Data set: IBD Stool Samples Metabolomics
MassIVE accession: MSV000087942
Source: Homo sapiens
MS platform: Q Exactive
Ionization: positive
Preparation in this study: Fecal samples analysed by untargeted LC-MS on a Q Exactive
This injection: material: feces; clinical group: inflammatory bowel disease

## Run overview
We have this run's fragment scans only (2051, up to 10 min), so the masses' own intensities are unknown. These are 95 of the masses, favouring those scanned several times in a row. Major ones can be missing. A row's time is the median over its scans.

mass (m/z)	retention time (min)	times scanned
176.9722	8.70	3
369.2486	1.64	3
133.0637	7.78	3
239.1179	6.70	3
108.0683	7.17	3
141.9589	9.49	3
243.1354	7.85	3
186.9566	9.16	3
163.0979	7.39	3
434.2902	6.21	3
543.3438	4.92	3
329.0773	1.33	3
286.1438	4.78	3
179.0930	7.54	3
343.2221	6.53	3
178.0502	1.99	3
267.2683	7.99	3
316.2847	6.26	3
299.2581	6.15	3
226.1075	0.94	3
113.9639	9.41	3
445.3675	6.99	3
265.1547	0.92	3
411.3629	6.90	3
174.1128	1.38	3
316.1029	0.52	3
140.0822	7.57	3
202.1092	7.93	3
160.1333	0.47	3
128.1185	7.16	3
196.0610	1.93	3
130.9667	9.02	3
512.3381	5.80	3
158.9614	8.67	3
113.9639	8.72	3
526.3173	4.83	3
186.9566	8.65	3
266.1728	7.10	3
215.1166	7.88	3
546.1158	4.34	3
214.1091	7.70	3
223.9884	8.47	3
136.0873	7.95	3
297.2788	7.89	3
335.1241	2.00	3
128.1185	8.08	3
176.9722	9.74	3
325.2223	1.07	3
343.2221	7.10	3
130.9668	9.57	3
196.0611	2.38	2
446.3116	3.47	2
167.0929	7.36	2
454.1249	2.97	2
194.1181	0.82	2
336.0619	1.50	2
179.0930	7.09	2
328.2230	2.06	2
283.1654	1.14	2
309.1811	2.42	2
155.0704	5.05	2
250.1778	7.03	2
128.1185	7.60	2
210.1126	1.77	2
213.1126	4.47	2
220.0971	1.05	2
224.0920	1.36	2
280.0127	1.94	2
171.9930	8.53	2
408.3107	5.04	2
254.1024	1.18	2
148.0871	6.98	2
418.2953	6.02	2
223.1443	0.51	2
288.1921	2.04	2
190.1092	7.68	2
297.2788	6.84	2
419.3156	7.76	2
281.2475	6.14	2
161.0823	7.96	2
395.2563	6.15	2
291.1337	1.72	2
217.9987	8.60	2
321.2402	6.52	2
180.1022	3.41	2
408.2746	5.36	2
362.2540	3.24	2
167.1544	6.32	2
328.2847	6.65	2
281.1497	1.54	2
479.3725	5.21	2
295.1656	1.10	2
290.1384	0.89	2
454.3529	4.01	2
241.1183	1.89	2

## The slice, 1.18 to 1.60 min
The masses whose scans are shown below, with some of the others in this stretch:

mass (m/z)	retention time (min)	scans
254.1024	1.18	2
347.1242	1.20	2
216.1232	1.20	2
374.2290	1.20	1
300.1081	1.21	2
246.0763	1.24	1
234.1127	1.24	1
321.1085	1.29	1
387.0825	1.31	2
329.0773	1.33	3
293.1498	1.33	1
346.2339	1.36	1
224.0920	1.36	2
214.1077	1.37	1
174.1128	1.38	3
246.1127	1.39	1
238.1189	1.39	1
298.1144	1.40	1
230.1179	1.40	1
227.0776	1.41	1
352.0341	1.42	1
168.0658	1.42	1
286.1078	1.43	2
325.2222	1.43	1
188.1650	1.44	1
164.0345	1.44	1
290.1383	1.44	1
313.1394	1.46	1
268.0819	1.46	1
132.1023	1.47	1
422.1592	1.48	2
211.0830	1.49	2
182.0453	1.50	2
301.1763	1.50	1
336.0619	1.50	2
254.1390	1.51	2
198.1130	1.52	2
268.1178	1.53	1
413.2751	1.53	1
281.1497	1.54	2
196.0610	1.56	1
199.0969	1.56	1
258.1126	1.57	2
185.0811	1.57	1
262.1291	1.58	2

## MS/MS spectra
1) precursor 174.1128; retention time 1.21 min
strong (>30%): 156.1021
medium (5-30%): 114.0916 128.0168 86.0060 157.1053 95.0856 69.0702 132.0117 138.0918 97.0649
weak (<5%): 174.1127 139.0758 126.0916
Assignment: Composition C8H16NO3+; not identified further.
Peak formulas, by exact mass: 174.1127 precursor; 156.1021 C8H14NO2+ loss of H2O; 139.0758 C8H11O2+ loss of H2O + NH3; 138.0918 C8H12NO+ loss of 2 H2O; 126.0916 C7H12NO+ loss of CH4O2; 114.0916 C6H12NO+ loss of C2H4O2; 97.0649 C6H9O+ loss of C2H7NO2; 95.0856 C7H11+ loss of CH5NO3; 69.0702 C5H9+

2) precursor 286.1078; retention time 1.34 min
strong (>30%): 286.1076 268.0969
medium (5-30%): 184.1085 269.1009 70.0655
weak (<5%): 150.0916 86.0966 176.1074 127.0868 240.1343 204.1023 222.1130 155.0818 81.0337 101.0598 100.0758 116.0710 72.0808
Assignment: C16H16NO4+; most likely C16H15NO4 as [M+H]+. No structure assigned. Class: Coumarins and derivatives.
Peak formulas, by exact mass: 286.1076 precursor; 268.0969 C16H14NO3+ loss of H2O; 204.1023 C12H14NO2+ loss of C4H2O2; 150.0916 C9H12NO+; 116.0710 C5H10NO2+; 101.0598 C5H9O2+; 100.0758 C5H10NO+; 81.0337 C5H5O+; 72.0808 C4H10N+; 70.0655 C4H8N+
Ranked candidates for C16H15NO4 [M+H]+: Coumarin 343, O=C(O)c1cc2cc3c4c(c2oc1=O)CCCN4CCC3, p=0.47; other, p=0.53

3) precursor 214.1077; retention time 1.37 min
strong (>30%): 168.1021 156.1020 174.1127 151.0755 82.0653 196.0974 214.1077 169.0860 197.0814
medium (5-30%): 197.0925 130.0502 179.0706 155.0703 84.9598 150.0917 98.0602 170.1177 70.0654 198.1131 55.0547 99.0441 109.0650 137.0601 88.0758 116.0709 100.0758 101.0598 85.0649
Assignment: Composition C10H16NO4+; not identified further.
Peak formulas, by exact mass: 214.1077 precursor; 197.0814 C10H13O4+ loss of NH3; 196.0974 C10H14NO3+ loss of H2O; 179.0706 C10H11O3+ loss of H2O + NH3; 170.1177 C9H16NO2+ loss of CO2; 169.0860 C9H13O3+ loss of CH3NO; 168.1021 C9H14NO2+ loss of CH2O2; 156.1020 C8H14NO2+ loss of C2H2O2; 155.0703 C8H11O3+ loss of C2H5NO; 151.0755 C9H11O2+ loss of CH5NO2; 150.0917 C9H12NO+ loss of CH2O2 + H2O; 137.0601 C8H9O2+ loss of C2H7NO2; 130.0502 C5H8NO3+ loss of C5H8O; 116.0709 C5H10NO2+ loss of C5H6O2; 109.0650 C7H9O+; 101.0598 C5H9O2+; 100.0758 C5H10NO+; 99.0441 C5H7O2+; 98.0602 C5H8NO+; 88.0758 C4H10NO+; 85.0649 C5H9O+; 82.0653 C5H8N+; 70.0654 C4H8N+; 55.0547 C4H7+

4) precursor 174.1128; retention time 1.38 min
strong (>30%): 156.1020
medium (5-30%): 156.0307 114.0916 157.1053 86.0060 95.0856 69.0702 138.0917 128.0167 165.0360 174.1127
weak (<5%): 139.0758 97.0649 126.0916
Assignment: C8H16NO3+; most likely C8H15NO3 as [M+H]+. No structure assigned.
Peak formulas, by exact mass: 174.1127 precursor; 156.1020 C8H14NO2+ loss of H2O; 139.0758 C8H11O2+ loss of H2O + NH3; 138.0917 C8H12NO+ loss of 2 H2O; 126.0916 C7H12NO+ loss of CH4O2; 114.0916 C6H12NO+ loss of C2H4O2; 97.0649 C6H9O+ loss of C2H7NO2; 95.0856 C7H11+ loss of CH5NO3; 69.0702 C5H9+
Ranked candidates for C8H15NO3 [M+H]+: swainsonine, OC1CN2CCCC(O)C2C1O, p=0.12; other, p=0.88

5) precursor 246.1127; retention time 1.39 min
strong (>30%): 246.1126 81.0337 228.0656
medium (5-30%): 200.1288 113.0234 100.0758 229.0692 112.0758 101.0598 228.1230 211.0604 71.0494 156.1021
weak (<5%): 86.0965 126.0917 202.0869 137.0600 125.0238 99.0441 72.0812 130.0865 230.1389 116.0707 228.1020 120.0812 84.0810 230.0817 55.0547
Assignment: Tentative composition C14H16NO3+.
Peak formulas, by exact mass: 246.1126 precursor; 230.0817 C13H12NO3+ loss of CH4; 228.1020 C14H14NO2+ loss of H2O; 202.0869 C12H12NO2+ loss of C2H4O; 137.0600 C8H9O2+; 130.0865 C6H12NO2+; 126.0917 C7H12NO+; 125.0238 C6H5O3+; 120.0812 C8H10N+; 116.0707 C5H10NO2+; 113.0234 C5H5O3+; 112.0758 C6H10NO+; 101.0598 C5H9O2+; 100.0758 C5H10NO+; 99.0441 C5H7O2+; 84.0810 C5H10N+; 81.0337 C5H5O+; 72.0812 C4H10N+; 71.0494 C4H7O+; 55.0547 C4H7+

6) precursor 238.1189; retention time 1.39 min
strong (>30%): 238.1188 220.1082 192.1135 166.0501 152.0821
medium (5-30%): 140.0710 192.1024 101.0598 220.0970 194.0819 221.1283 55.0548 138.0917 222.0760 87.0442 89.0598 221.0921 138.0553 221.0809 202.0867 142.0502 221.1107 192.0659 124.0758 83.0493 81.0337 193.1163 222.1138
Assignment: Composition C11H16N3O3+; not identified further.
Peak formulas, by exact mass: 238.1188 precursor; 221.0921 C11H13N2O3+ loss of NH3; 220.1082 C11H14N3O2+ loss of H2O; 194.0819 C10H12NO3+ loss of CH4N2; 192.1135 C10H14N3O+ loss of CH2O2; 192.0659 C10H10NO3+ loss of CH6N2; 166.0501 C8H8NO3+ loss of C3H8N2; 152.0821 C7H10N3O+ loss of C4H6O2; 142.0502 C6H8NO3+ loss of C5H8N2; 140.0710 C7H10NO2+ loss of C4H6N2O; 138.0917 C8H12NO+; 138.0553 C7H8NO2+; 124.0758 C7H10NO+; 101.0598 C5H9O2+; 87.0442 C4H7O2+; 83.0493 C5H7O+; 81.0337 C5H5O+; 55.0548 C4H7+

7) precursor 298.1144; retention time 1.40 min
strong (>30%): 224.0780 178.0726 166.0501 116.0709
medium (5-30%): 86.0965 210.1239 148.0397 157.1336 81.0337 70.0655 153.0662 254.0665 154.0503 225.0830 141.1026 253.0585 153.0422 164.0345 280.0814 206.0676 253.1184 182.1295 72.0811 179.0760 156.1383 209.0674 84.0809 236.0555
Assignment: Tentative composition C11H16N5O5+.
Peak formulas, by exact mass: 224.0780 C8H10N5O3+ loss of C3H6O2; 210.1239 C10H16N3O2+ loss of CN2O3; 209.0674 C8H9N4O3+ loss of C3H7NO2; 206.0676 C8H8N5O2+ loss of C3H8O3; 182.1295 C9H16N3O+; 178.0726 C7H8N5O+; 166.0501 C8H8NO3+; 164.0345 C8H6NO3+; 154.0503 C7H8NO3+; 153.0662 C7H9N2O2+; 148.0397 C8H6NO2+; 141.1026 C7H13N2O+; 116.0709 C5H10NO2+; 86.0965 C5H12N+; 84.0809 C5H10N+; 81.0337 C5H5O+; 72.0811 C4H10N+; 70.0655 C4H8N+

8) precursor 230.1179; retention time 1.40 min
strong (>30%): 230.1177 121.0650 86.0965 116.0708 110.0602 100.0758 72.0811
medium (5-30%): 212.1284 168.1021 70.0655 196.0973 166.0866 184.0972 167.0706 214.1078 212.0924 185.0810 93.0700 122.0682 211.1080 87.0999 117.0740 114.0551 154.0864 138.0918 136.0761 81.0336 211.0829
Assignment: C14H16NO2+; most likely C14H15NO2 as [M+H]+. No structure assigned.
Peak formulas, by exact mass: 230.1177 precursor; 166.0866 C9H12NO2+ loss of C5H4; 154.0864 C8H12NO2+ loss of C6H4; 138.0918 C8H12NO+ loss of C6H4O; 136.0761 C8H10NO+ loss of C6H6O; 121.0650 C8H9O+; 116.0708 C5H10NO2+; 114.0551 C5H8NO2+; 110.0602 C6H8NO+; 100.0758 C5H10NO+; 93.0700 C7H9+; 81.0336 C5H5O+; 72.0811 C4H10N+; 70.0655 C4H8N+

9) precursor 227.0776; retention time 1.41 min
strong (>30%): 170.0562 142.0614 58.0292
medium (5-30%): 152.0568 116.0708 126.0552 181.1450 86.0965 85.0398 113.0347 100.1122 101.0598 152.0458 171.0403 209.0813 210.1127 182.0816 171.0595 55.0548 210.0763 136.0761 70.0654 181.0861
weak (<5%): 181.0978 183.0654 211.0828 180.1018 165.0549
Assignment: C8H11N4O4+; most likely C8H10N4O4 as [M+H]+. No structure assigned.
Peak formulas, by exact mass: 171.0403 C6H7N2O4+ loss of C2H4N2; 170.0562 C6H8N3O3+ loss of C2H3NO; 152.0458 C6H6N3O2+ loss of C2H5NO2; 142.0614 C5H8N3O2+ loss of C3H3NO2; 126.0552 C6H8NO2+; 116.0708 C5H10NO2+; 113.0347 C4H5N2O2+; 101.0598 C5H9O2+; 85.0398 C3H5N2O+; 70.0654 C4H8N+; 58.0292 C2H4NO+; 55.0548 C4H7+

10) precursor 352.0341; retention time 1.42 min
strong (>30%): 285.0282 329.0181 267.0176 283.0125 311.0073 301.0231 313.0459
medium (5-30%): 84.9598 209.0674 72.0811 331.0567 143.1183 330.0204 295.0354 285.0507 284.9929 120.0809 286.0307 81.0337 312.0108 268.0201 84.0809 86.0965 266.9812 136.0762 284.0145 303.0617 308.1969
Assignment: By mass alone: 143.1183 C7H15N2O+, 136.0762 C8H10NO+, 120.0809 C8H10N+, 86.0965 C5H12N+, 84.0809 C5H10N+, 81.0337 C5H5O+, 72.0811 C4H10N+. Formula: undetermined. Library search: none.

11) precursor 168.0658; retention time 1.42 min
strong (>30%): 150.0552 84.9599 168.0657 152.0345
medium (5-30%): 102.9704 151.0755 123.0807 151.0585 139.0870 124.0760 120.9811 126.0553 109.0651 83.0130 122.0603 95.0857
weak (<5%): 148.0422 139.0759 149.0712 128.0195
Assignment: C8H10NO3+; most likely C8H9NO3 as [M+H]+. No structure assigned.
Peak formulas, by exact mass: 168.0657 precursor; 152.0345 C7H6NO3+ loss of CH4; 150.0552 C8H8NO2+ loss of H2O; 126.0553 C6H8NO2+ loss of C2H2O; 124.0760 C7H10NO+ loss of CO2; 122.0603 C7H8NO+ loss of CH2O2; 109.0651 C7H9O+ loss of CHNO2; 83.0130 C4H3O2+ loss of C4H7NO

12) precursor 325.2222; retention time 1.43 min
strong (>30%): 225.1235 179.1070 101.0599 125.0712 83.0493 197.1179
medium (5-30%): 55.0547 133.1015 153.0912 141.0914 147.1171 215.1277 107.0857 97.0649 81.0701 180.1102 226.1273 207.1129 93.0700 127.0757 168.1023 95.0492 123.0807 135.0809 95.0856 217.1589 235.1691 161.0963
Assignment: By mass alone: 168.1023 C9H14NO2+, 125.0712 C6H9N2O+, 123.0807 C8H11O+, 107.0857 C8H11+, 101.0599 C5H9O2+, 97.0649 C6H9O+, 95.0856 C7H11+, 95.0492 C6H7O+, 93.0700 C7H9+, 83.0493 C5H7O+, 81.0701 C6H9+, 55.0547 C4H7+. Formula: undetermined. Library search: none.

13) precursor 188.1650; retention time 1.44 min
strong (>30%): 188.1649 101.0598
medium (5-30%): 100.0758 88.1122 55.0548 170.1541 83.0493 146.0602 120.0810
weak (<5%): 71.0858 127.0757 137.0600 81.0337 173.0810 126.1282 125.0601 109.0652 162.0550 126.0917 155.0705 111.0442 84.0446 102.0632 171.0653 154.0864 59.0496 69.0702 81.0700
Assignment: C10H22NO2+; most likely C10H21NO2 as [M+H]+. No structure assigned.
Peak formulas, by exact mass: 188.1649 precursor; 170.1541 C10H20NO+ loss of H2O; 126.1282 C8H16N+ loss of C2H6O2; 126.0917 C7H12NO+; 101.0598 C5H9O2+ loss of C5H13N; 100.0758 C5H10NO+ loss of C5H12O; 88.1122 C5H14N+; 84.0446 C4H6NO+; 83.0493 C5H7O+; 81.0700 C6H9+; 81.0337 C5H5O+; 71.0858 C5H11+; 69.0702 C5H9+; 59.0496 C3H7O+; 55.0548 C4H7+
Ranked candidates for C10H21NO2 [M+H]+: 5-(3-methylbutylamino)pentanoic acid, CC(C)CCNCCCCC(=O)O, p=0.06; 5-(pentylamino)pentanoic acid, CCCCCNCCCCC(=O)O, p=0.04; other, p=0.90

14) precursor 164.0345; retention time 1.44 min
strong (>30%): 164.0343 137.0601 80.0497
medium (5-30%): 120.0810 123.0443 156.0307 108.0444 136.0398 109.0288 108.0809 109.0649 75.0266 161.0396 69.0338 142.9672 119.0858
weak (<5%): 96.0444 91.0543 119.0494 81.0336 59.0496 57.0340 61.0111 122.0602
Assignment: Composition C8H6NO3+; not identified further. Another ion of the same compound would help confirm this.

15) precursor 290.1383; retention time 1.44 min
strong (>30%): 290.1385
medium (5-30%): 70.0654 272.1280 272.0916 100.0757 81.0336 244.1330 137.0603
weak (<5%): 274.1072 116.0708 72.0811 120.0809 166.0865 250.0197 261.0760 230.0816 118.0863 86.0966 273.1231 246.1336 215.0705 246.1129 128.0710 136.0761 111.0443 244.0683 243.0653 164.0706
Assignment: Tentative composition C16H20NO4+.
Peak formulas, by exact mass: 290.1385 precursor; 274.1072 C15H16NO4+ loss of CH4; 272.1280 C16H18NO3+ loss of H2O; 246.1129 C14H16NO3+ loss of C2H4O; 244.1330 C15H18NO2+ loss of CH2O2; 230.0816 C13H12NO3+ loss of C3H8O; 215.0705 C13H11O3+ loss of C3H9NO; 166.0865 C9H12NO2+; 164.0706 C9H10NO2+; 137.0603 C8H9O2+; 136.0761 C8H10NO+; 128.0710 C6H10NO2+; 120.0809 C8H10N+; 118.0863 C5H12NO2+; 116.0708 C5H10NO2+; 111.0443 C6H7O2+; 100.0757 C5H10NO+; 86.0966 C5H12N+; 81.0336 C5H5O+; 72.0811 C4H10N+; 70.0654 C4H8N+

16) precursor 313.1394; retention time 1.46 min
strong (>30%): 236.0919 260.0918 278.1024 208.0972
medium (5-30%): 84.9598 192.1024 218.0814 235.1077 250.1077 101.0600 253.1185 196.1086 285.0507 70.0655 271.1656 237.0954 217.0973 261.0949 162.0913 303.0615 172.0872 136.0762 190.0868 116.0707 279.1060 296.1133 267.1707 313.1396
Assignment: C14H21N2O6+; most likely C14H20N2O6 as [M+H]+. No structure assigned.
Peak formulas, by exact mass: 313.1396 precursor; 296.1133 C14H18NO6+ loss of NH3; 278.1024 C14H16NO5+ loss of H2O + NH3; 260.0918 C14H14NO4+ loss of 2 H2O + NH3; 253.1185 C12H17N2O4+ loss of C2H4O2; 250.1077 C13H16NO4+ loss of CH5NO2; 236.0919 C12H14NO4+ loss of C2H7NO2; 235.1077 C12H15N2O3+ loss of C2H6O3; 218.0814 C12H12NO3+; 217.0973 C12H13N2O2+; 208.0972 C11H14NO3+; 192.1024 C11H14NO2+; 190.0868 C11H12NO2+; 162.0913 C10H12NO+; 136.0762 C8H10NO+; 116.0707 C5H10NO2+; 101.0600 C5H9O2+; 70.0655 C4H8N+

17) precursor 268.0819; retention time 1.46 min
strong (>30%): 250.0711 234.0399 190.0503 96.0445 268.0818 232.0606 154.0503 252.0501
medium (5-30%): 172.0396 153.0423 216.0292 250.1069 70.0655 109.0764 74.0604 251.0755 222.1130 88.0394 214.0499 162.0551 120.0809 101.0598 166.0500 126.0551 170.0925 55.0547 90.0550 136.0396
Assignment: C12H14NO6+; most likely C12H13NO6 as [M+H]+. No structure assigned.
Peak formulas, by exact mass: 268.0818 precursor; 252.0501 C11H10NO6+ loss of CH4; 250.0711 C12H12NO5+ loss of H2O; 234.0399 C11H8NO5+; 232.0606 C12H10NO4+ loss of 2 H2O; 216.0292 C11H6NO4+; 214.0499 C12H8NO3+ loss of 3 H2O; 190.0503 C10H8NO3+ loss of C2H6O3; 172.0396 C10H6NO2+; 166.0500 C8H8NO3+; 162.0551 C9H8NO2+; 154.0503 C7H8NO3+; 153.0423 C7H7NO3+•; 136.0396 C7H6NO2+; 126.0551 C6H8NO2+; 120.0809 C8H10N+; 101.0598 C5H9O2+; 96.0445 C5H6NO+; 90.0550 C3H8NO2+; 88.0394 C3H6NO2+; 74.0604 C3H8NO+; 70.0655 C4H8N+; 55.0547 C4H7+
Ranked candidates for C12H13NO6 [M+H]+: O=C(O)c1cccc2c1NC1OCC(O)CC1(O)O2, p=0.06; 5-(4-carboxybutanoylamino)-2-hydroxybenzoic acid, O=C(O)CCCC(=O)Nc1ccc(O)c(C(=O)O)c1, p=0.04; other, p=0.90

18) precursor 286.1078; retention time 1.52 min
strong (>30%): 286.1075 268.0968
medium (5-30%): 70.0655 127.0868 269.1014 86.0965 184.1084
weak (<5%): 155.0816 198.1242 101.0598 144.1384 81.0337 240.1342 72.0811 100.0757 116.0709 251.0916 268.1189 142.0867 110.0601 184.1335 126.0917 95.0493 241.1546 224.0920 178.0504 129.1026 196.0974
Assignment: C16H16NO4+; most likely C16H15NO4 as [M+H]+. No structure assigned.
Peak formulas, by exact mass: 286.1075 precursor; 268.0968 C16H14NO3+ loss of H2O; 178.0504 C9H8NO3+; 116.0709 C5H10NO2+; 110.0601 C6H8NO+; 101.0598 C5H9O2+; 100.0757 C5H10NO+; 95.0493 C6H7O+; 81.0337 C5H5O+; 72.0811 C4H10N+; 70.0655 C4H8N+
Ranked candidates for C16H15NO4 [M+H]+: Coumarin 343, O=C(O)c1cc2cc3c4c(c2oc1=O)CCCN4CCC3, p=0.47; other, p=0.53

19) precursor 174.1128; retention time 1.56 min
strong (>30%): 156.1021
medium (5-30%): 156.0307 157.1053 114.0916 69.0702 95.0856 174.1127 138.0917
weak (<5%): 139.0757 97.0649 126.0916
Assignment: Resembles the [M+H]+ spectrum of a known compound (CCNCCCCCC(=O)O, m/z 160.1332); the precursor differs by +O -H2. Ion C8H16NO3+, neutral C8H15NO3. The link is tentative.
Peak formulas, by exact mass: 174.1127 precursor; 156.1021 C8H14NO2+ loss of H2O; 138.0917 C8H12NO+ loss of 2 H2O; 114.0916 C6H12NO+ loss of C2H4O2; 97.0649 C6H9O+ loss of C2H7NO2; 69.0702 C5H9+

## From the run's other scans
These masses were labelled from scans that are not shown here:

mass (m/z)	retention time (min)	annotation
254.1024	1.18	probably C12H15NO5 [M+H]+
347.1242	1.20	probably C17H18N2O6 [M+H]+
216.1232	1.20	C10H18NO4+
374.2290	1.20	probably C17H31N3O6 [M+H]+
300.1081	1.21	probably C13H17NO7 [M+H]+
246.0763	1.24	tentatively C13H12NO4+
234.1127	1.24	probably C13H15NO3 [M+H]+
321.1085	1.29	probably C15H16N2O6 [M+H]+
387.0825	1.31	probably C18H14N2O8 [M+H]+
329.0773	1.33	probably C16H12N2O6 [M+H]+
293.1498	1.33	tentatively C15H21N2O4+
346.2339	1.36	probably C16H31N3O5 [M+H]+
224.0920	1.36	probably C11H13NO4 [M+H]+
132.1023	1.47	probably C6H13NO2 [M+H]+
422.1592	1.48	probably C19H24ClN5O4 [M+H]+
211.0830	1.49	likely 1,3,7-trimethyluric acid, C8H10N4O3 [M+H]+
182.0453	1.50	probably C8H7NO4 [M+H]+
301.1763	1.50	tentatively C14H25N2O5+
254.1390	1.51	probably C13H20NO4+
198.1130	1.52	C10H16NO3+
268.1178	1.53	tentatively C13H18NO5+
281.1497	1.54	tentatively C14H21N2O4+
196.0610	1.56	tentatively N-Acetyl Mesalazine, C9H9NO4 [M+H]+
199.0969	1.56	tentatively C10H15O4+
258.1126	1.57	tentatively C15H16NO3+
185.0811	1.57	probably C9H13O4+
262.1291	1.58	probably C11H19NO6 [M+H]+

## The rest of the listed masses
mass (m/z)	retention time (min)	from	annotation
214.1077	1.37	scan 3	C10H16NO4+
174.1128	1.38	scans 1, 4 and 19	probably C8H15NO3 [M+H]+
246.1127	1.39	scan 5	tentatively C14H16NO3+
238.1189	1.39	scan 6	C11H16N3O3+
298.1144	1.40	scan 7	tentatively C11H16N5O5+
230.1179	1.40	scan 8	probably C14H15NO2 [M+H]+
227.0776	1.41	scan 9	probably C8H10N4O4 [M+H]+
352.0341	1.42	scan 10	unknown
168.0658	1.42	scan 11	probably C8H9NO3 [M+H]+
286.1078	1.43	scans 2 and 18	probably C16H15NO4 [M+H]+
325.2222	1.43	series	probably a PEG-type polymer or detergent, one of a series 44.026 Da apart in neutral mass
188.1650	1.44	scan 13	probably C10H21NO2 [M+H]+
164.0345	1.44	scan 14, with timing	probably [M+H-H2O]+ of the molecule that gives 182.0453 (C8H7NO4)
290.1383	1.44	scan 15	tentatively C16H20NO4+
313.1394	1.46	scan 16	probably C14H20N2O6 [M+H]+
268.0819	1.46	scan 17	probably C12H13NO6 [M+H]+
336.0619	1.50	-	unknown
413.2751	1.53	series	probably a PEG-type polymer or detergent, one of a series 44.026 Da apart in neutral mass

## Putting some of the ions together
- At 1.50 min, 2 masses probably come from one molecule, C8H7NO4: 182.0453 [M+H]+ and 164.0345 [M+H-H2O]+.